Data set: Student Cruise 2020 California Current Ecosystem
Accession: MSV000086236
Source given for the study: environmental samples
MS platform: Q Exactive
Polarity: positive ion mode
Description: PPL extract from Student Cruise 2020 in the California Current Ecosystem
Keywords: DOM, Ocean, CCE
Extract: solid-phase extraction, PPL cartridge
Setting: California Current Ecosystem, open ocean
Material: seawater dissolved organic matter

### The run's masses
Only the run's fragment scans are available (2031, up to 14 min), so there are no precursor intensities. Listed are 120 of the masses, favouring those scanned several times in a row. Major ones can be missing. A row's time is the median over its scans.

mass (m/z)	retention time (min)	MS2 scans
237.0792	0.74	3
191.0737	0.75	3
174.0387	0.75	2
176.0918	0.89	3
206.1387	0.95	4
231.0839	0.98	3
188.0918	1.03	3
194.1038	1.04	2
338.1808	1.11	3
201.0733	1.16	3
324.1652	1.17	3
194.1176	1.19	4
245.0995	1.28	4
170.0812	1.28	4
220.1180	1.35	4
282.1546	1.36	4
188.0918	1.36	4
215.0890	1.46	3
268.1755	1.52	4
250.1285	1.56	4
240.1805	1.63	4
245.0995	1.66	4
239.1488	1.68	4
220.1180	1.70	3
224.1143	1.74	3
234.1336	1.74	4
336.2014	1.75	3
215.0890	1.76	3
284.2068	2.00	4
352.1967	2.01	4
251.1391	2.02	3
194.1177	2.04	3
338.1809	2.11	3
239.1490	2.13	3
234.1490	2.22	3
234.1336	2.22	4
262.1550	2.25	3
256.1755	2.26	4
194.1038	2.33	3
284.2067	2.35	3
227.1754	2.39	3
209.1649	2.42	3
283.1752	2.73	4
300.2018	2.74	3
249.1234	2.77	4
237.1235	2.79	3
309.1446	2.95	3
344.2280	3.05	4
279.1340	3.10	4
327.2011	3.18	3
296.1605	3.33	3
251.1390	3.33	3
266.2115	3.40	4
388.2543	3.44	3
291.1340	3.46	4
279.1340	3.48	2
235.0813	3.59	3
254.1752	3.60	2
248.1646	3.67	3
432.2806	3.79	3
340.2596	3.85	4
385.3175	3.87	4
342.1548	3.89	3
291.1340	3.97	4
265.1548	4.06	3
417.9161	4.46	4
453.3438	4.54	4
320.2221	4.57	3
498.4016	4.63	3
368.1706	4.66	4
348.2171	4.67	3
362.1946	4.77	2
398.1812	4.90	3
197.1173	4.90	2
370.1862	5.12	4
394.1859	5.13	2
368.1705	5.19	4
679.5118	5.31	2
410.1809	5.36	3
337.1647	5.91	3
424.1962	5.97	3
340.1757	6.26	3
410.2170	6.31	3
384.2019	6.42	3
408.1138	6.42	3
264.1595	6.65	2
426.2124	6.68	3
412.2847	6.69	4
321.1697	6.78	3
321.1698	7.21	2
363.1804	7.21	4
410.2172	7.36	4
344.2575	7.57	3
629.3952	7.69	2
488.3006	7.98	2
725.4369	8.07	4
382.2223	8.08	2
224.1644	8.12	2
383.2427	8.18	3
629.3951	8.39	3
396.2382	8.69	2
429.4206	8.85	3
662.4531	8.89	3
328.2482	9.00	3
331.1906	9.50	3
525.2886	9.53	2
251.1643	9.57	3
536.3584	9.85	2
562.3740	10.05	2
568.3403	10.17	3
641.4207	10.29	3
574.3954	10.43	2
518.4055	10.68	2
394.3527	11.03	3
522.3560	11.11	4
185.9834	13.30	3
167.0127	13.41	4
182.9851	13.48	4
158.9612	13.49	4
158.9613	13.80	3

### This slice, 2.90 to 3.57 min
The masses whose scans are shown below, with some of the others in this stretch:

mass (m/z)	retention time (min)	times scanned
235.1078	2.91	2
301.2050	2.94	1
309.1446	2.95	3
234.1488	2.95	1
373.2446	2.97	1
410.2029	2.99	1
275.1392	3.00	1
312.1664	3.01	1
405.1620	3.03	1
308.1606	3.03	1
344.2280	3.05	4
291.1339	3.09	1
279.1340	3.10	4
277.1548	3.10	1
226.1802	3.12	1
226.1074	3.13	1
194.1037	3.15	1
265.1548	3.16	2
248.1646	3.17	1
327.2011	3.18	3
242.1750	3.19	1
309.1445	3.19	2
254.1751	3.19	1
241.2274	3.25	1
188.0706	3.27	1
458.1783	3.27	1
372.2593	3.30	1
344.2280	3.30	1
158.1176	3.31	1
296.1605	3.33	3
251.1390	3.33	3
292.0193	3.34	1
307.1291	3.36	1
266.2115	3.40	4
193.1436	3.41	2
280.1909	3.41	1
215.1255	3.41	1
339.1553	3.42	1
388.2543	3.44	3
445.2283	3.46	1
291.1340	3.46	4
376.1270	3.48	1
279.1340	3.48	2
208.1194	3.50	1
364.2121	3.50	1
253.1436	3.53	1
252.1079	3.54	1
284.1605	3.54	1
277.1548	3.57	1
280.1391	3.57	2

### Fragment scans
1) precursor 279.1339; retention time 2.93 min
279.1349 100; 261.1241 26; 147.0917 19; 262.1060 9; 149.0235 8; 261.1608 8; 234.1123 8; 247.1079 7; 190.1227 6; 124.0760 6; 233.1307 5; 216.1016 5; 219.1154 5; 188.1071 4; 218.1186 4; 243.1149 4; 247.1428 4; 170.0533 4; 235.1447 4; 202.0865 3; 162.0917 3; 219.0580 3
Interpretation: C14H19N2O4+; most likely C14H18N2O4 as [M+H]+. No structure assigned. Confidence 0.77.
Peaks: 124.0760: C7H10NO+; 147.0917: C9H11N2+; 149.0235: C8H5O3+; 162.0917: C10H12NO+; 188.1071: C12H14NO+; 190.1227: C12H16NO+; 202.0865: C12H12NO2+; 218.1186: C13H16NO2+; 235.1447: C13H19N2O2+; 247.1079: C13H15N2O3+; 261.1241: C14H17N2O3+; 279.1349: C14H19N2O4+ (precursor)

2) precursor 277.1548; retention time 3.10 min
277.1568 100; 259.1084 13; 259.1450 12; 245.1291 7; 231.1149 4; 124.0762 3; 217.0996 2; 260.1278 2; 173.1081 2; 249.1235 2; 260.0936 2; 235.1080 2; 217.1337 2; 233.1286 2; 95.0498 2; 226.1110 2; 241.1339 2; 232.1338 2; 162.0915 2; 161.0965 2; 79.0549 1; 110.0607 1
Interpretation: The ion is C15H21N2O3+. Confidence 0.97.
Peaks: 79.0549: C6H7+; 95.0498: C6H7O+; 110.0607: C6H8NO+; 124.0762: C7H10NO+; 161.0965: C11H13O+; 162.0915: C10H12NO+; 173.1081: C11H13N2+; 217.1337: C13H17N2O+; 226.1110: C14H14N2O+•; 232.1338: C14H18NO2+; 233.1286: C13H17N2O2+; 235.1080: C12H15N2O3+; 241.1339: C15H17N2O+; 245.1291: C14H17N2O2+; 249.1235: C13H17N2O3+; 259.1450: C15H19N2O2+; 277.1568: C15H21N2O3+ (precursor)

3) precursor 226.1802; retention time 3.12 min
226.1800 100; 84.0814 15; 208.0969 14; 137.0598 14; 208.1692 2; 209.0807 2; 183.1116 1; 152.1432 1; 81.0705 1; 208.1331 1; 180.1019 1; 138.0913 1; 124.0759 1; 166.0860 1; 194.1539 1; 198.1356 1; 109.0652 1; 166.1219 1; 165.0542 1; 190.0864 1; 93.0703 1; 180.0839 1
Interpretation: Tentative composition C13H24NO2+.

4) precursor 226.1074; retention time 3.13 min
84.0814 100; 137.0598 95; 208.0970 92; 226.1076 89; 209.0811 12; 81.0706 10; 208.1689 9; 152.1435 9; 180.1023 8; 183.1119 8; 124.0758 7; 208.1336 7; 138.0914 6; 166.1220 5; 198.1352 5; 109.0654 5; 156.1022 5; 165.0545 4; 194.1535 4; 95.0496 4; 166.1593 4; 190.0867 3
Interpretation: C11H16NO4+; most likely C11H15NO4 as [M+H]+. No structure assigned. Confidence 0.86.
Peaks: 81.0706: C6H9+; 84.0814: C5H10N+; 95.0496: C6H7O+; 109.0654: C7H9O+; 124.0758: C7H10NO+; 137.0598: C8H9O2+; 138.0914: C8H12NO+; 156.1022: C8H14NO2+; 165.0545: C9H9O3+; 180.1023: C10H14NO2+; 208.0970: C11H14NO3+; 209.0811: C11H13O4+; 226.1076: C11H16NO4+ (precursor)

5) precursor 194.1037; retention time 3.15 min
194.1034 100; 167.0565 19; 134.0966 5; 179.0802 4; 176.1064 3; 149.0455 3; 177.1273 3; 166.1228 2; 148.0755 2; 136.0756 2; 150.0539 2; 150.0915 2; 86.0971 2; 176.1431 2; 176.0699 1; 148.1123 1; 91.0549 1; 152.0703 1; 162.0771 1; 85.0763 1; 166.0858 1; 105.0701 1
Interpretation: Tentative composition C8H12N5O+.

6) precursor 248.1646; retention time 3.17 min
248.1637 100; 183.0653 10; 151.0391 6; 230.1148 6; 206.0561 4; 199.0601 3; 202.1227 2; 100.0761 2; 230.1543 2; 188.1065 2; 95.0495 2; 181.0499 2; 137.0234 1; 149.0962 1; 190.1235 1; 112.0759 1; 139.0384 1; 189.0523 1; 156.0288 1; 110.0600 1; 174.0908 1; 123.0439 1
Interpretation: Neutral losses: H2O to 230.1543, C2H6O to 202.1227. Small ions: 149.0962 C10H13O+, 112.0759 C6H10NO+, 110.0600 C6H8NO+, 100.0761 C5H10NO+, 95.0495 C6H7O+.

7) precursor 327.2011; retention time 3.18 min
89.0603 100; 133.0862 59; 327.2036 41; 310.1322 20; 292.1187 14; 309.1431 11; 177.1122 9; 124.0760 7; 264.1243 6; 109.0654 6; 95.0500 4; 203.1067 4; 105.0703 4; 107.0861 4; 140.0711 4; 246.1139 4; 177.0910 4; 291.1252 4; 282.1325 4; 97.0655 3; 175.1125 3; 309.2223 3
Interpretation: Tentatively heptaethylene glycol, OCCOCCOCCOCCOCCOCCOCCO or a related isomer (C14H30O8, [M+H]+). Confidence 0.65.
Peaks: 89.0603: C4H9O2+; 95.0500: C6H7O+; 105.0703: C8H9+; 107.0861: C8H11+; 109.0654: C7H9O+; 177.1122: C8H17O4+; 327.2036: C14H31O8+ (precursor)
Possible structures for C14H30O8 [M+H]+ (probability): 13% heptaethylene glycol, OCCOCCOCCOCCOCCOCCOCCO; 87% none of these

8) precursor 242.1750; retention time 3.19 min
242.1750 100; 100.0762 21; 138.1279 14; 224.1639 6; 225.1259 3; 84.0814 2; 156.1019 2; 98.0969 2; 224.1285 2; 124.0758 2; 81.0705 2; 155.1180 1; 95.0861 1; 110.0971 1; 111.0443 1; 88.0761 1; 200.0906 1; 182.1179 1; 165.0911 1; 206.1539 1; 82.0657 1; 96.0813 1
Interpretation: C13H24NO3+; most likely C13H23NO3 as [M+H]+. No structure assigned. Confidence 0.82.
Peaks: 81.0705: C6H9+; 82.0657: C5H8N+; 84.0814: C5H10N+; 88.0761: C4H10NO+; 95.0861: C7H11+; 96.0813: C6H10N+; 98.0969: C6H12N+; 100.0762: C5H10NO+; 110.0971: C7H12N+; 111.0443: C6H7O2+; 124.0758: C7H10NO+; 138.1279: C9H16N+; 156.1019: C8H14NO2+; 165.0911: C10H13O2+; 182.1179: C10H16NO2+; 206.1539: C13H20NO+; 242.1750: C13H24NO3+ (precursor)

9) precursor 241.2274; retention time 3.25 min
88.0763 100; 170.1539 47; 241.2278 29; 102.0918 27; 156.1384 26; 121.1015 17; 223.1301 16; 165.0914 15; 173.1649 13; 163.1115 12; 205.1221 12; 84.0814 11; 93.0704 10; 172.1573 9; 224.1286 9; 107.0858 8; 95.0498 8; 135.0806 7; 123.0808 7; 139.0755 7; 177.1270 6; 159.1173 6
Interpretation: The ion is C14H29N2O+. Confidence 0.93.
Peaks: 84.0814: C5H10N+; 88.0763: C4H10NO+; 93.0704: C7H9+; 95.0498: C6H7O+; 102.0918: C5H12NO+; 107.0858: C8H11+; 121.1015: C9H13+; 123.0808: C8H11O+; 156.1384: C9H18NO+; 170.1539: C10H20NO+; 173.1649: C9H21N2O+; 241.2278: C14H29N2O+ (precursor)

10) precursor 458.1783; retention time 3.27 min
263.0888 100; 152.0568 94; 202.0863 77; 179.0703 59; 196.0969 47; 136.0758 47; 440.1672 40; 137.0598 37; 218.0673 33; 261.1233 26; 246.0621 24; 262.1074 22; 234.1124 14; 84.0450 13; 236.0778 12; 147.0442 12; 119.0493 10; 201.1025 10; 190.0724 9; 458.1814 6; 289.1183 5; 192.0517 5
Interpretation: C20H24N7O6+; most likely C20H23N7O6 as [M+H]+. No structure assigned. Confidence 0.90.
Peaks: 84.0450: C4H6NO+; 119.0493: C8H7O+; 136.0758: C8H10NO+; 137.0598: C8H9O2+; 147.0442: C9H7O2+; 179.0703: C10H11O3+; 196.0969: C10H14NO3+; 201.1025: C12H13N2O+; 202.0863: C12H12NO2+; 234.1124: C13H16NO3+; 236.0778: C9H10N5O3+; 246.0621: C10H8N5O3+; 261.1233: C12H15N5O2+•; 263.0888: C10H11N6O3+; 458.1814: C20H24N7O6+ (precursor)

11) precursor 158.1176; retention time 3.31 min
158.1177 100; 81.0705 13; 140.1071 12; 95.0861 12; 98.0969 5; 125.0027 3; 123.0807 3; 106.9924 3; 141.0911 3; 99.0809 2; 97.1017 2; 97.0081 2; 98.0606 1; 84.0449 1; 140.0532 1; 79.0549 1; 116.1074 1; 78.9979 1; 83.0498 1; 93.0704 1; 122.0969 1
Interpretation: The ion is C8H16NO2+. Confidence 1.00.
Peaks: 79.0549: C6H7+; 81.0705: C6H9+; 83.0498: C5H7O+; 84.0449: C4H6NO+; 95.0861: C7H11+; 97.1017: C7H13+; 98.0606: C5H8NO+; 98.0969: C6H12N+; 99.0809: C6H11O+; 116.1074: C6H14NO+; 123.0807: C8H11O+; 140.1071: C8H14NO+; 141.0911: C8H13O2+; 158.1177: C8H16NO2+ (precursor)

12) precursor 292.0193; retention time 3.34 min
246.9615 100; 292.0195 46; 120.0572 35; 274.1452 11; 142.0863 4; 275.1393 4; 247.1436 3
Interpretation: Neutral losses: C2H7N to 246.9615. Ranked ion formulas (unconfirmed): C14H11ClNO2S+, score 0.73; C7H12NNaO8P+, score 0.23. The first would be C14H10ClNO2S as [M+H]+.

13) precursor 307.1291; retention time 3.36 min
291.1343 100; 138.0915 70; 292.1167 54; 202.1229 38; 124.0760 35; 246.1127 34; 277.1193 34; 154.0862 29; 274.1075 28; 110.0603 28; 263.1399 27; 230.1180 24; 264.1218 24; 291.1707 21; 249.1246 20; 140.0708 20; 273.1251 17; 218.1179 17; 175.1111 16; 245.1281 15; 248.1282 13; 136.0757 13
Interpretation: Tentative composition C15H19N2O5+. A better scan would help confirm this. Confidence 0.81.
Peaks: 110.0603: C6H8NO+; 124.0760: C7H10NO+; 136.0757: C8H10NO+; 138.0915: C8H12NO+; 140.0708: C7H10NO2+; 154.0862: C8H12NO2+; 202.1229: C13H16NO+; 218.1179: C13H16NO2+; 230.1180: C14H16NO2+; 246.1127: C14H16NO3+; 248.1282: C14H18NO3+; 249.1246: C13H17N2O3+; 263.1399: C14H19N2O3+; 277.1193: C14H17N2O4+

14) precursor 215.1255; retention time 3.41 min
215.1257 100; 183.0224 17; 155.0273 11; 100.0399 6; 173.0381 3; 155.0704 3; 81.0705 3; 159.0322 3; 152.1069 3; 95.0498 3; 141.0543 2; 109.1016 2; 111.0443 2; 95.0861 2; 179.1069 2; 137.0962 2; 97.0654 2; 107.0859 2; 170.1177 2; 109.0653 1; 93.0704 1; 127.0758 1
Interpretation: The ion is C9H20NaO4+. This ion alone may not settle the call.

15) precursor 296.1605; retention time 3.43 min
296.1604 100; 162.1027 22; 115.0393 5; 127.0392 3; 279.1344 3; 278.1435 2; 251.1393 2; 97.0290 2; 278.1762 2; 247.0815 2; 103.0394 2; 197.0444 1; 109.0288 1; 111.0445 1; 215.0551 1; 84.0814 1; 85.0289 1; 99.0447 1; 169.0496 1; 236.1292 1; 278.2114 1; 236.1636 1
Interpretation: Tentative composition C14H22N3O4+. Confidence 0.56.
Peaks: 84.0814: C5H10N+; 85.0289: C4H5O2+; 97.0290: C5H5O2+; 99.0447: C5H7O2+; 103.0394: C4H7O3+; 109.0288: C6H5O2+; 111.0445: C6H7O2+; 115.0393: C5H7O3+; 127.0392: C6H7O3+; 162.1027: C9H12N3+; 169.0496: C8H9O4+; 236.1292: C13H18NO3+; 251.1393: C13H19N2O3+; 279.1344: C14H19N2O4+; 296.1604: C14H22N3O4+ (precursor)

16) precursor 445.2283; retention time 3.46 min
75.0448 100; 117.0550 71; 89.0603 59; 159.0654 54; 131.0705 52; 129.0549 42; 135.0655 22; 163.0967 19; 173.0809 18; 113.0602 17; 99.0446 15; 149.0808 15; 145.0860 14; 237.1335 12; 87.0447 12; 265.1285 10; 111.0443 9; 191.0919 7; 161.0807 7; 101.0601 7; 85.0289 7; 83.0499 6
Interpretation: C18H37O12+; most likely C18H36O12 as [M+H]+. No structure assigned. Confidence 0.79.
Peaks: 75.0448: C3H7O2+; 83.0499: C5H7O+; 85.0289: C4H5O2+; 87.0447: C4H7O2+; 89.0603: C4H9O2+; 99.0446: C5H7O2+; 101.0601: C5H9O2+; 111.0443: C6H7O2+; 113.0602: C6H9O2+; 117.0550: C5H9O3+; 129.0549: C6H9O3+; 131.0705: C6H11O3+; 135.0655: C5H11O4+; 145.0860: C7H13O3+; 149.0808: C6H13O4+; 159.0654: C7H11O4+; 161.0807: C7H13O4+; 163.0967: C7H15O4+; 173.0809: C8H13O4+; 191.0919: C8H15O5+; 237.1335: C10H21O6+; 265.1285: C11H21O7+

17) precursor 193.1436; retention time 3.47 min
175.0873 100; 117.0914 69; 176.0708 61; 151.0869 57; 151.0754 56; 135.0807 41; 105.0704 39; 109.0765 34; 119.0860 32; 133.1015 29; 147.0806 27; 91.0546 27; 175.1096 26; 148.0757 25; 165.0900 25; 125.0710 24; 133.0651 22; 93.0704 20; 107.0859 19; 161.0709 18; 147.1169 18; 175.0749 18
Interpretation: Small ions: 117.0914 C6H13O2+, 109.0765 C6H9N2+.

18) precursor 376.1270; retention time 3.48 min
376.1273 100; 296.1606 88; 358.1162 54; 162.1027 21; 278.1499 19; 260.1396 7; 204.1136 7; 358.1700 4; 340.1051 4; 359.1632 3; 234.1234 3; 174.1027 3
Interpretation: Tentative composition C14H23N3O7P+. Confidence 0.64.
Peaks: 162.1027: C9H12N3+; 204.1136: C11H14N3O+; 278.1499: C14H20N3O3+; 296.1606: C14H22N3O4+; 358.1162: C14H21N3O6P+; 376.1273: C14H23N3O7P+ (precursor)

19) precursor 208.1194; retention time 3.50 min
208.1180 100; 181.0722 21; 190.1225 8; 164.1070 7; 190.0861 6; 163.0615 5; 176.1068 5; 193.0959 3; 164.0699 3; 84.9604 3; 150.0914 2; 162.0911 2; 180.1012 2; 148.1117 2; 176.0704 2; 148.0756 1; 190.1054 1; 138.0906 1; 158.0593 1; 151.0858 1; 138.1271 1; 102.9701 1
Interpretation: Neutral losses: C2H7N to 163.0615. Small ions: 150.0914 C9H12NO+.

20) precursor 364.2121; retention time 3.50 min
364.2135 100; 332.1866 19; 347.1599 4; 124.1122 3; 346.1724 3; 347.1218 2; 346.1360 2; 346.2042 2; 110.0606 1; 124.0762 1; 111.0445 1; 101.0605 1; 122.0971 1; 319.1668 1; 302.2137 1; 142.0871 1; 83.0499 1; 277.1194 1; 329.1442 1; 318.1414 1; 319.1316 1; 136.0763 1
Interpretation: C20H30NO5+; most likely C20H29NO5 as [M+H]+. No structure assigned. Confidence 0.77.
Peaks: 83.0499: C5H7O+; 101.0605: C5H9O2+; 110.0606: C6H8NO+; 111.0445: C6H7O2+; 122.0971: C8H12N+; 124.0762: C7H10NO+; 124.1122: C8H14N+; 136.0763: C8H10NO+; 142.0871: C7H12NO2+; 332.1866: C19H26NO4+; 364.2135: C20H30NO5+ (precursor)

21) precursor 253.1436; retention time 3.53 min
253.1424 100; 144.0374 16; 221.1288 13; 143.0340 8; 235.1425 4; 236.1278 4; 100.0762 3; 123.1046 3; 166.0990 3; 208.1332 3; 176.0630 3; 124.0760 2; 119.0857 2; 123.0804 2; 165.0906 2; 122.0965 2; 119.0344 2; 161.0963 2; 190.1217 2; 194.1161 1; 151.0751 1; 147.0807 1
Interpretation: Small ions: 122.0965 C8H12N+, 119.0857 C9H11+, 119.0344 C4H7O4+, 100.0762 C5H10NO+.

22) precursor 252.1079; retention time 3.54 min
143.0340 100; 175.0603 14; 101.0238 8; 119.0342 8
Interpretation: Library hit: Trimethyl citrate; C9H14O7; [M+NH4]+; COC(=O)CC(O)(CC(=O)OC)C(=O)OC.
Peaks: 101.0238: C4H5O3+; 119.0342: C4H7O4+; 143.0340: C6H7O4+; 175.0603: C7H11O5+

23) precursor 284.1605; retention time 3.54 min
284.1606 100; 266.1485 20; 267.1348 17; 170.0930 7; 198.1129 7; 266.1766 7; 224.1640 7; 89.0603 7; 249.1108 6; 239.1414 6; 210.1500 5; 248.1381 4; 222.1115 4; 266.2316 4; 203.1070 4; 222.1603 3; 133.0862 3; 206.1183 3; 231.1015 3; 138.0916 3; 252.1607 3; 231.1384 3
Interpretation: Tentative composition C13H22N3O4+. A better scan would help confirm this. Confidence 0.83.
Peaks: 89.0603: C4H9O2+; 138.0916: C8H12NO+; 170.0930: C7H12N3O2+; 198.1129: C10H16NO3+; 206.1183: C12H16NO2+; 210.1500: C12H20NO2+; 222.1603: C12H20N3O+; 231.1384: C13H17N3O+•; 267.1348: C13H19N2O4+; 284.1606: C13H22N3O4+ (precursor)

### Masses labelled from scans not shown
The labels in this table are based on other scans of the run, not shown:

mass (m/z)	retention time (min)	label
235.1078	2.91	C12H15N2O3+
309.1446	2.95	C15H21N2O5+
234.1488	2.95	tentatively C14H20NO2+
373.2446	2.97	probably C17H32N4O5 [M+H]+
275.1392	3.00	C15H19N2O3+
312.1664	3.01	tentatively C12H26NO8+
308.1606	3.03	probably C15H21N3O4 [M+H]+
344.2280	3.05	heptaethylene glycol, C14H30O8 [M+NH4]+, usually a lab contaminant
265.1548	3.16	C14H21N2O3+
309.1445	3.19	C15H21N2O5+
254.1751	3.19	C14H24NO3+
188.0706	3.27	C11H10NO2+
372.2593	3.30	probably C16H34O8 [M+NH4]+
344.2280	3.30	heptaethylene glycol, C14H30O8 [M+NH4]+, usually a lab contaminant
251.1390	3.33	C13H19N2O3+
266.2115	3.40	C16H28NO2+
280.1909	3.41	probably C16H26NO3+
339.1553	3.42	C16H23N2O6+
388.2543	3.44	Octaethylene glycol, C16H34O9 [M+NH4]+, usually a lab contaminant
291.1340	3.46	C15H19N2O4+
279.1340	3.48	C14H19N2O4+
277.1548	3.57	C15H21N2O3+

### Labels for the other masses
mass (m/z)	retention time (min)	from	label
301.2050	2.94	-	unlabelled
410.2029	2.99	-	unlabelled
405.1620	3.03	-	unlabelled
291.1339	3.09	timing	probably [M+H-NH3]+ of the molecule that gives 308.1606 (C15H21N3O4)
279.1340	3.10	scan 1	probably C14H18N2O4 [M+H]+
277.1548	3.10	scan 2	C15H21N2O3+
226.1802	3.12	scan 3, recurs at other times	tentatively C13H24NO2+ (perhaps background, or a peak's tail)
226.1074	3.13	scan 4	probably C11H15NO4 [M+H]+
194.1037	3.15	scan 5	tentatively C8H12N5O+
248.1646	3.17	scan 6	unlabelled
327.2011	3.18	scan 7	tentatively heptaethylene glycol or an isomer, C14H30O8 [M+H]+, usually a lab contaminant
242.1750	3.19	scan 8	probably C13H23NO3 [M+H]+
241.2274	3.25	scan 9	C14H29N2O+
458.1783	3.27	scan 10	probably C20H23N7O6 [M+H]+
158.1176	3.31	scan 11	C8H16NO2+
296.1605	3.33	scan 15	tentatively C14H22N3O4+
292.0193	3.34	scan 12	unlabelled
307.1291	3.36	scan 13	tentatively C15H19N2O5+
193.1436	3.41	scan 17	unlabelled
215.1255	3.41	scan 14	probably C9H20NaO4+
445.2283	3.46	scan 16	probably C18H36O12 [M+H]+
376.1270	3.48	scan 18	tentatively C14H23N3O7P+
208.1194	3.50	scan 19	unlabelled
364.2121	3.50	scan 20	probably C20H29NO5 [M+H]+
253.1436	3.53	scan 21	unlabelled
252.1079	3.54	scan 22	putatively Trimethyl citrate, C9H14O7 [M+NH4]+
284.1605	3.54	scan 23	tentatively C13H22N3O4+
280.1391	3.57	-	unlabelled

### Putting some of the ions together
- At 3.03 min, 2 masses probably come from one molecule, C15H21N3O4: 308.1606 [M+H]+ and 291.1339 [M+H-NH3]+.